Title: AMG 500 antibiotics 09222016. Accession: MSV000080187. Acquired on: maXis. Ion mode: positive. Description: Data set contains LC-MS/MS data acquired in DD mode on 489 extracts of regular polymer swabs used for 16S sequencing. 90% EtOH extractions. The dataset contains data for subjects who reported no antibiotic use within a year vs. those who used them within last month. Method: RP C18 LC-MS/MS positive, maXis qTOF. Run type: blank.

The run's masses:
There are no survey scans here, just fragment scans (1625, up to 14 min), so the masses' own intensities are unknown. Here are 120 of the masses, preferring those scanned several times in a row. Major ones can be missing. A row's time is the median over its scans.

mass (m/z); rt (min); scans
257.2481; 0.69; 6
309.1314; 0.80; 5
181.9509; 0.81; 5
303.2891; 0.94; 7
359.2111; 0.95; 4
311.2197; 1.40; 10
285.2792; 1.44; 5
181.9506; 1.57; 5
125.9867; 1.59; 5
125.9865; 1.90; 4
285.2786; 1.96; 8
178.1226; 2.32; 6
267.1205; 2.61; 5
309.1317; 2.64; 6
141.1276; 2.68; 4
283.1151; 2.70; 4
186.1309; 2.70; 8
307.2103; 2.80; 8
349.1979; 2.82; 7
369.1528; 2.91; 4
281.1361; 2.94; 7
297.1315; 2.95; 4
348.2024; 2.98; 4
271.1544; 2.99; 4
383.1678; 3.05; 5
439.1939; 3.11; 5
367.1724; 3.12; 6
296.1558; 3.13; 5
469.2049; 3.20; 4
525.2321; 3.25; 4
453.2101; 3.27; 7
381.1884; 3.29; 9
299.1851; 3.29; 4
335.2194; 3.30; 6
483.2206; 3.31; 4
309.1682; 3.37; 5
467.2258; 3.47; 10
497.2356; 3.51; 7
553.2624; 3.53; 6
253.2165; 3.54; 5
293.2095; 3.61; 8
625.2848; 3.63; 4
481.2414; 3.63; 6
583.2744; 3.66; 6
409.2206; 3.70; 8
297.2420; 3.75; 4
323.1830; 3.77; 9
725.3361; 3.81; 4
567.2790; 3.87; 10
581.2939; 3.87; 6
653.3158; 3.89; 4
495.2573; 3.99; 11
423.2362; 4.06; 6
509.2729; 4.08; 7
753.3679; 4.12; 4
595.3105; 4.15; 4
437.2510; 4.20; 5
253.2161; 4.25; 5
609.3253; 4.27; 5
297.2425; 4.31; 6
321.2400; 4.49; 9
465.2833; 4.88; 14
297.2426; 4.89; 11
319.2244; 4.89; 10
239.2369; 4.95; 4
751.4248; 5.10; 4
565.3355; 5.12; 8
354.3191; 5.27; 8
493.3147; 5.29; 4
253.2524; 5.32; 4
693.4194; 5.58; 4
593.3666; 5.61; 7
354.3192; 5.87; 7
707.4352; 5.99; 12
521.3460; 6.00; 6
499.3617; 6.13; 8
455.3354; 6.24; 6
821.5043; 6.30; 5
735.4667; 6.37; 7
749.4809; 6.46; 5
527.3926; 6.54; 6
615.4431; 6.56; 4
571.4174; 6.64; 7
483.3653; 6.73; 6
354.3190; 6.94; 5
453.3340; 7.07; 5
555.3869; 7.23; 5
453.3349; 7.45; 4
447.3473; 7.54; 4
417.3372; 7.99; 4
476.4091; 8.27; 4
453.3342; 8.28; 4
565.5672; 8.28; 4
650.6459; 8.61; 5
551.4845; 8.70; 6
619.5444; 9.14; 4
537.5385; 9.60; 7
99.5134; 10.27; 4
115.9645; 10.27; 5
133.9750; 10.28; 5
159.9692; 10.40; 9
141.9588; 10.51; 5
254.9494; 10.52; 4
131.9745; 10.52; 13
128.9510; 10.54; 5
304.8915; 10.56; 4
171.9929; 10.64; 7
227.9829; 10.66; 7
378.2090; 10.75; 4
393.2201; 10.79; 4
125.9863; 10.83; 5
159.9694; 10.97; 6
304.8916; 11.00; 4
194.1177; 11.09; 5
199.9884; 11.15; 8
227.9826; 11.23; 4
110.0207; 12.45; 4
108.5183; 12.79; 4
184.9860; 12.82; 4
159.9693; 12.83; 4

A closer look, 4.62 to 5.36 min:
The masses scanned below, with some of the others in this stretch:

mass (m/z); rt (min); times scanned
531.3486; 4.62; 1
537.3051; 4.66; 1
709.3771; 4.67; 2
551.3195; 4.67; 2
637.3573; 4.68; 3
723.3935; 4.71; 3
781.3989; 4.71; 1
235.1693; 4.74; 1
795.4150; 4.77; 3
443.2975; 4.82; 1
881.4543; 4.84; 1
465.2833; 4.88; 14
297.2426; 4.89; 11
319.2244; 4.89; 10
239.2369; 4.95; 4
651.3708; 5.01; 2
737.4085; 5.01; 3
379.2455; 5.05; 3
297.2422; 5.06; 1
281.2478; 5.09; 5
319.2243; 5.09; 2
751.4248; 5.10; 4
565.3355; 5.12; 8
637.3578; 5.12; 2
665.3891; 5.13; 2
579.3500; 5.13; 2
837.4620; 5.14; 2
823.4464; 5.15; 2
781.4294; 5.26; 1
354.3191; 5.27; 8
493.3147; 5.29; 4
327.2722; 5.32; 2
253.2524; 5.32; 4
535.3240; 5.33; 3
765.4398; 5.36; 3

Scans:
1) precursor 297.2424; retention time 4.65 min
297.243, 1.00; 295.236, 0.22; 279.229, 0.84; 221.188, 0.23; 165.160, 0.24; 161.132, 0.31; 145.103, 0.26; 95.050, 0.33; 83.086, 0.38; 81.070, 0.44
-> Composition C18H33O3+; not identified further. This scan alone may not settle the call.

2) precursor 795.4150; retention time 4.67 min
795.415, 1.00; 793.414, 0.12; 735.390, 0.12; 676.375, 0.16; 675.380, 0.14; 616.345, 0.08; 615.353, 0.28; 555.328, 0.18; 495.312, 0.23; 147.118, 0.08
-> Precursor loses C2H4O2 to 735.390, C6H12O6 to 615.353.

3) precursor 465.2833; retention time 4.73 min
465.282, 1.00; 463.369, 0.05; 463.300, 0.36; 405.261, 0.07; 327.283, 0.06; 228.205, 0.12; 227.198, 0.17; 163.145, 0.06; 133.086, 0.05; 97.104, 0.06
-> Precursor loses C2H4O2 to 405.261. Small ions: 133.086 C6H13O3+.

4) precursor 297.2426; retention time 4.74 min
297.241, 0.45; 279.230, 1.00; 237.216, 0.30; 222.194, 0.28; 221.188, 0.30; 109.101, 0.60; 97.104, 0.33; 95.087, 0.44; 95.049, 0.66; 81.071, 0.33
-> Composition C18H33O3+; not identified further.

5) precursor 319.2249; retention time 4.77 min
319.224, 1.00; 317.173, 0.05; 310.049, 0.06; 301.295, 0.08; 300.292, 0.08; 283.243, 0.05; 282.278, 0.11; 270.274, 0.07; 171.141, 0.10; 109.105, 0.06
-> Not annotated.

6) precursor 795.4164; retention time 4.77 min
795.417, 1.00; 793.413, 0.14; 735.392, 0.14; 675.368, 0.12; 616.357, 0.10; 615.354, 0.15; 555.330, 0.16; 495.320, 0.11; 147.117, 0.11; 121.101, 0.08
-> Precursor loses C2H4O2 to 735.392, C6H12O6 to 615.354. Small ions: 147.117 C11H15+, 121.101 C9H13+.

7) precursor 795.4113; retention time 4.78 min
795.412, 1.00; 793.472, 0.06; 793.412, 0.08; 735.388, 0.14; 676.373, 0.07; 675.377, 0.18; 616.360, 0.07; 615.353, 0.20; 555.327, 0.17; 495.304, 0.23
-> Precursor loses C2H4O2 to 735.388.

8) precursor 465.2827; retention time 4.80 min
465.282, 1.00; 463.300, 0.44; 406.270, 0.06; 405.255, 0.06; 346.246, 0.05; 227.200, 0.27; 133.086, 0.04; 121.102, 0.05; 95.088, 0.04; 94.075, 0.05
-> Small ions: 121.102 C9H13+.

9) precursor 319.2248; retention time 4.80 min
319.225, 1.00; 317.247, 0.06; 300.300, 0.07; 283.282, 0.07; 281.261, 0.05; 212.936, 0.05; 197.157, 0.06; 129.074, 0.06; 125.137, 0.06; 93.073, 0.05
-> Composition C18H32NaO3+; not identified further. Another ion of the same compound would help confirm this.

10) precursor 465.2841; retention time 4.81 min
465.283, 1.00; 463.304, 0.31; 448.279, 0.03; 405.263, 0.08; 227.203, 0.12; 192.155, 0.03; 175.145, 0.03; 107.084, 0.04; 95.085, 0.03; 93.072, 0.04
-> Precursor loses C2H4O2 to 405.263.

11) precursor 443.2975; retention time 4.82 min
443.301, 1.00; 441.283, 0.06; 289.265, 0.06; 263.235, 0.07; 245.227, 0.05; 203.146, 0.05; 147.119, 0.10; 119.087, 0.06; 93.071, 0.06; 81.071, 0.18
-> Precursor loses C6H12O6 to 263.235.

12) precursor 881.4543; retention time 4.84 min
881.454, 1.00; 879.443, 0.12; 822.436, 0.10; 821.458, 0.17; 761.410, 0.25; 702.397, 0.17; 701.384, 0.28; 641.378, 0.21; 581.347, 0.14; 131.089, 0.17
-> No confident match or formula.

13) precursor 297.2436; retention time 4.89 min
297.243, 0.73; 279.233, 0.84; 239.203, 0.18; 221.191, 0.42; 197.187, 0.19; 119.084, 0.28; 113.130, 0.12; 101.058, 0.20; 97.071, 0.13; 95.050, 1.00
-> Composition C18H33O3+; not identified further.
Annotated peaks: 95.050 C6H7O+ | 221.191 C15H25O+ (loss of C3H8O2) | 279.233 C18H31O2+ (loss of H2O) | 297.243 C18H33O3+ (precursor)

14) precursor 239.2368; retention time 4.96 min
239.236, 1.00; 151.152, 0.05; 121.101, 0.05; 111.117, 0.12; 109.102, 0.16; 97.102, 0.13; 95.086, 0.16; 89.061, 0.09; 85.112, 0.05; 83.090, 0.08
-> C16H31O+; most likely C16H30O as [M+H]+. No structure assigned.

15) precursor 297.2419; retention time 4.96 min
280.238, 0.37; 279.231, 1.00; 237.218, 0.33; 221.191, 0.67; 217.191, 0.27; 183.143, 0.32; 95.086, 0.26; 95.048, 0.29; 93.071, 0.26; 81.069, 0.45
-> Composition C18H33O3+; not identified further.

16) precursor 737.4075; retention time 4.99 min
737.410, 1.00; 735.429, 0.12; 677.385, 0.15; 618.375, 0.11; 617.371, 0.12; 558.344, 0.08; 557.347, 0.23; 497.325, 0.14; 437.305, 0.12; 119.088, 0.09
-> Ion formula probably C39H61O13+. This scan alone may not settle the call.
Annotated peaks: 437.305 C29H41O3+ | 497.325 C31H45O5+ | 557.347 C33H49O7+ | 617.371 C35H53O9+ | 618.375 C35H54O9+• | 677.385 C37H57O11+ (loss of C2H4O2) | 737.410 C39H61O13+ (precursor)

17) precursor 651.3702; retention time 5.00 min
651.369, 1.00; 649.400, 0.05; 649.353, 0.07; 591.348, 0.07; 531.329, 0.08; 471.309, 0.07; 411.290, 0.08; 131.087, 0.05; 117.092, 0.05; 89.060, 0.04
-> Precursor loses C2H4O2 to 591.348, C6H12O6 to 471.309. Small ions: 117.092 C6H13O2+, 89.060 C4H9O2+. Commonly read as 89.060 (polyethylene glycol unit), though other structures fit.

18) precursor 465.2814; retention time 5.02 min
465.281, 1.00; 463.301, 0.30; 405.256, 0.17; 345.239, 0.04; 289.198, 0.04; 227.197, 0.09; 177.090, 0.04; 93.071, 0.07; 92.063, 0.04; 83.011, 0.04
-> No annotation.

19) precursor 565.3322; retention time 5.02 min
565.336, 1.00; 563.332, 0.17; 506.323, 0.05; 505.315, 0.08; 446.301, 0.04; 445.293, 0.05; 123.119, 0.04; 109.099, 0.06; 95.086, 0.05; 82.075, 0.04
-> Small ions: 95.086 C7H11+.

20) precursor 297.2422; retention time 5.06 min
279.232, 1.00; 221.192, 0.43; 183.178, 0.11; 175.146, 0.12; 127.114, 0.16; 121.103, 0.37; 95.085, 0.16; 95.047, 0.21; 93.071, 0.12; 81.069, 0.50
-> Composition C18H33O3+; not identified further.
Annotated peaks: 81.069 C6H9+ | 93.071 C7H9+ | 95.085 C7H11+ | 279.232 C18H31O2+ (loss of H2O)

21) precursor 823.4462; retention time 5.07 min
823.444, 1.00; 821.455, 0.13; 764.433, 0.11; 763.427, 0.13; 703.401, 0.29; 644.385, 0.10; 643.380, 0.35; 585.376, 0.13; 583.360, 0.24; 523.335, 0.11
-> Precursor loses C2H4O2 to 763.427, C6H12O6 to 643.380.

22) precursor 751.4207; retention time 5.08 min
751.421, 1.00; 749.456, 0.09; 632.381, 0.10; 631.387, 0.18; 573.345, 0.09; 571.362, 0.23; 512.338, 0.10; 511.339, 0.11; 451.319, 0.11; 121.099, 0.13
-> Unassigned.

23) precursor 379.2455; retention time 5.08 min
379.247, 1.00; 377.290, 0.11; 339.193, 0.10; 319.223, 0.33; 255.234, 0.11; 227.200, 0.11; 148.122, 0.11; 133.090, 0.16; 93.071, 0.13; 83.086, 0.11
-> Ion formula probably C20H36NaO5+.

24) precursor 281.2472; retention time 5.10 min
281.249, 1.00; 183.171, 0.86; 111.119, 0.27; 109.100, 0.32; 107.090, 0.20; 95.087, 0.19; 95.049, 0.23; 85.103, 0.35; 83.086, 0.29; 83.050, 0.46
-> Composition C18H33O2+; not identified further. This scan alone may not settle the call.

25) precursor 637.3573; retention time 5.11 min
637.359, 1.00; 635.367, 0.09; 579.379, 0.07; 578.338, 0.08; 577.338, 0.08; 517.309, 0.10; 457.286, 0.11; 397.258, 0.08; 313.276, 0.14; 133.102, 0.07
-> Precursor loses C2H4O2 to 577.338. Small ions: 133.102 C10H13+.

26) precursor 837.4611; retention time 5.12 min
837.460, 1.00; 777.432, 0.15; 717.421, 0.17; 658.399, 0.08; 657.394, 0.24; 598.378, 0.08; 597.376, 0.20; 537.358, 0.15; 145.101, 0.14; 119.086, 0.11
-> Ion formula probably C42H70NaO15+.
Annotated peaks: 119.086 C9H11+ | 145.101 C11H13+ | 537.358 C32H50NaO5+ | 597.376 C34H54NaO7+ | 657.394 C36H58NaO9+ | 837.460 C42H70NaO15+ (precursor)

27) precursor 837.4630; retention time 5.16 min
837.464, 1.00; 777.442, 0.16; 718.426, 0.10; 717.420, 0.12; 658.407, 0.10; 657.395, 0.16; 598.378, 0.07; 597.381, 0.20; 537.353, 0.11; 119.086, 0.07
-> Precursor loses C2H4O2 to 777.442, C6H12O6 to 657.395. Small ions: 119.086 C9H11+.

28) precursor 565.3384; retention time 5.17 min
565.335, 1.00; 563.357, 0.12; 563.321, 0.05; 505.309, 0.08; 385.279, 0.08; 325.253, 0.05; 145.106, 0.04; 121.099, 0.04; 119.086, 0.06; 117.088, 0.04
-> Small ions: 119.086 C9H11+.

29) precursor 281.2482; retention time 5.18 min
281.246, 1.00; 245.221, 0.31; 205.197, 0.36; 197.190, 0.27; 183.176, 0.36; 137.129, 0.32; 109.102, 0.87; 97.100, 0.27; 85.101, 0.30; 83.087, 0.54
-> Composition C18H33O2+; not identified further. This scan alone may not settle the call.

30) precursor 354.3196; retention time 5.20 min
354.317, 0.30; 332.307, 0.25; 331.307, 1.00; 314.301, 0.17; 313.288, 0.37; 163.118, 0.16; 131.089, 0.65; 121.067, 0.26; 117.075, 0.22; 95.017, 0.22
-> No annotation.

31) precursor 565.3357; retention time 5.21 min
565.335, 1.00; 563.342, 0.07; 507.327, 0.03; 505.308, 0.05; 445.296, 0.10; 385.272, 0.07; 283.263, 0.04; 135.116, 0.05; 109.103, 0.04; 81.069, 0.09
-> Precursor loses C6H12O6 to 385.272. Small ions: 81.069 C6H9+.

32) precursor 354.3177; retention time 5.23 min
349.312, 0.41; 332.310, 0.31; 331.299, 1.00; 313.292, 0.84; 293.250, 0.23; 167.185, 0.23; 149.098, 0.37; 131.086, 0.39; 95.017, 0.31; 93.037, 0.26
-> Small ions: 131.086 C10H11+.

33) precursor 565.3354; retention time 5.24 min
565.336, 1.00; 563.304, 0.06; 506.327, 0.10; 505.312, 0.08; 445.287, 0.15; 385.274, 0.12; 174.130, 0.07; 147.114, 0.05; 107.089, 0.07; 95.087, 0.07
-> Precursor loses C2H4O2 to 505.312, C6H12O6 to 385.274.

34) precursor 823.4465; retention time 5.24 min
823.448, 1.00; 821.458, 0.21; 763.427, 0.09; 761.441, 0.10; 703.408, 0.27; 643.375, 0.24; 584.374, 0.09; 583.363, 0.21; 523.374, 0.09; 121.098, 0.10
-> Precursor loses C2H4O2 to 763.427.

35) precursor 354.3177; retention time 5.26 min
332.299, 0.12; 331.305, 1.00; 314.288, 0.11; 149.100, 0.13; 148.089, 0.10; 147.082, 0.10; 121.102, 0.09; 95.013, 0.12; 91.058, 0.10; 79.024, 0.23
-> Small ions: 121.102 C9H13+, 95.013 C5H3O2+.

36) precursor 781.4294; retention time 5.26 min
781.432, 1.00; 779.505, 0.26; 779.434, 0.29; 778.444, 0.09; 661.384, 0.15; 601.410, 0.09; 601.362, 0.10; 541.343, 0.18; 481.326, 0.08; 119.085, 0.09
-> Small ions: 119.085 C9H11+.

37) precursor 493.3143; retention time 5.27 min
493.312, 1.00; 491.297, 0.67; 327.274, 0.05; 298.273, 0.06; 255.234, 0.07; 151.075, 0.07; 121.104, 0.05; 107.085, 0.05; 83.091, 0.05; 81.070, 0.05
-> Small ions: 107.085 C8H11+, 81.070 C6H9+.

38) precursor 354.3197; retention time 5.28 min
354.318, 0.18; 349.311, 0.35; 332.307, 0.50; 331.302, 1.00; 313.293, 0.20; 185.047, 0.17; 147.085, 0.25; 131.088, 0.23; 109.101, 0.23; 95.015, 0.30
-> Small ions: 109.101 C8H13+.

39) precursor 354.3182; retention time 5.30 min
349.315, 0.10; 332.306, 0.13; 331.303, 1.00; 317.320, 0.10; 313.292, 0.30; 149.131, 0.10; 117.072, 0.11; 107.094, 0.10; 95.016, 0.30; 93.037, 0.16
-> Unassigned.

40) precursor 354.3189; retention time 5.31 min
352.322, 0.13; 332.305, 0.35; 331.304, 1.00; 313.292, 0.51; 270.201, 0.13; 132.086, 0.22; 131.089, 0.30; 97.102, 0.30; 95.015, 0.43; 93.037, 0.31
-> Small ions: 97.102 C7H13+.

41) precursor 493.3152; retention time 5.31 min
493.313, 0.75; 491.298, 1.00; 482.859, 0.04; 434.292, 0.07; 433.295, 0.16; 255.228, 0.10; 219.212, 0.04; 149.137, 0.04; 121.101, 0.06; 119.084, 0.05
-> Precursor loses C2H4O2 to 433.295. Small ions: 121.101 C9H13+.

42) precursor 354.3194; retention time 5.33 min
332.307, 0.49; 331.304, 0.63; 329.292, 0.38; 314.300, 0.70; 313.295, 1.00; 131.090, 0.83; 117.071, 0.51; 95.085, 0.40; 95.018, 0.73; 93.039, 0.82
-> Small ions: 117.071 C9H9+, 95.085 C7H11+.

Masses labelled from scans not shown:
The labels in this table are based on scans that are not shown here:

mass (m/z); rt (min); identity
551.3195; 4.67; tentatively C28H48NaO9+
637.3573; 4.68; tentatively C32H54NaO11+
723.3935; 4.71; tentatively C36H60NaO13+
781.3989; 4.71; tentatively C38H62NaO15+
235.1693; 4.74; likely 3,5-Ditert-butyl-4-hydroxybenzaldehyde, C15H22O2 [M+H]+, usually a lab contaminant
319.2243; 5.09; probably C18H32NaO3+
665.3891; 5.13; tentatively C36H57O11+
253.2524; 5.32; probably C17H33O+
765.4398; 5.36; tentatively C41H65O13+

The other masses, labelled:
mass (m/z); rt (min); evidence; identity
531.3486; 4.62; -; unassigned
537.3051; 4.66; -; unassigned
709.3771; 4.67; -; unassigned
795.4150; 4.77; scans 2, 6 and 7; unassigned
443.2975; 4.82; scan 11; unassigned
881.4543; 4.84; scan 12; unassigned
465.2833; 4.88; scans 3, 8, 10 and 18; unassigned
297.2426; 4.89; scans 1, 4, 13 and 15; probably C18H33O3+
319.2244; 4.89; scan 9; probably C18H32NaO3+
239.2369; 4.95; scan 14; probably C16H30O [M+H]+
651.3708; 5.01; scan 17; unassigned
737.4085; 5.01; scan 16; tentatively C39H61O13+
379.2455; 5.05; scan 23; tentatively C20H36NaO5+
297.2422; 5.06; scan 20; C18H33O3+
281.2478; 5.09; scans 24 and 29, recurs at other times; probably C18H33O2+ (perhaps background, or a peak's tail)
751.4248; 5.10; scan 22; unassigned
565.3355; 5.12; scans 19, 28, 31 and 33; unassigned
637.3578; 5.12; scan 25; unassigned
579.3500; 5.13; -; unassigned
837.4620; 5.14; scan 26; tentatively C42H70NaO15+
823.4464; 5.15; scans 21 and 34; unassigned
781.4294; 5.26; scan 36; unassigned
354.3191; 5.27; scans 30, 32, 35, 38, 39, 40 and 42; unassigned
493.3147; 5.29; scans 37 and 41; unassigned
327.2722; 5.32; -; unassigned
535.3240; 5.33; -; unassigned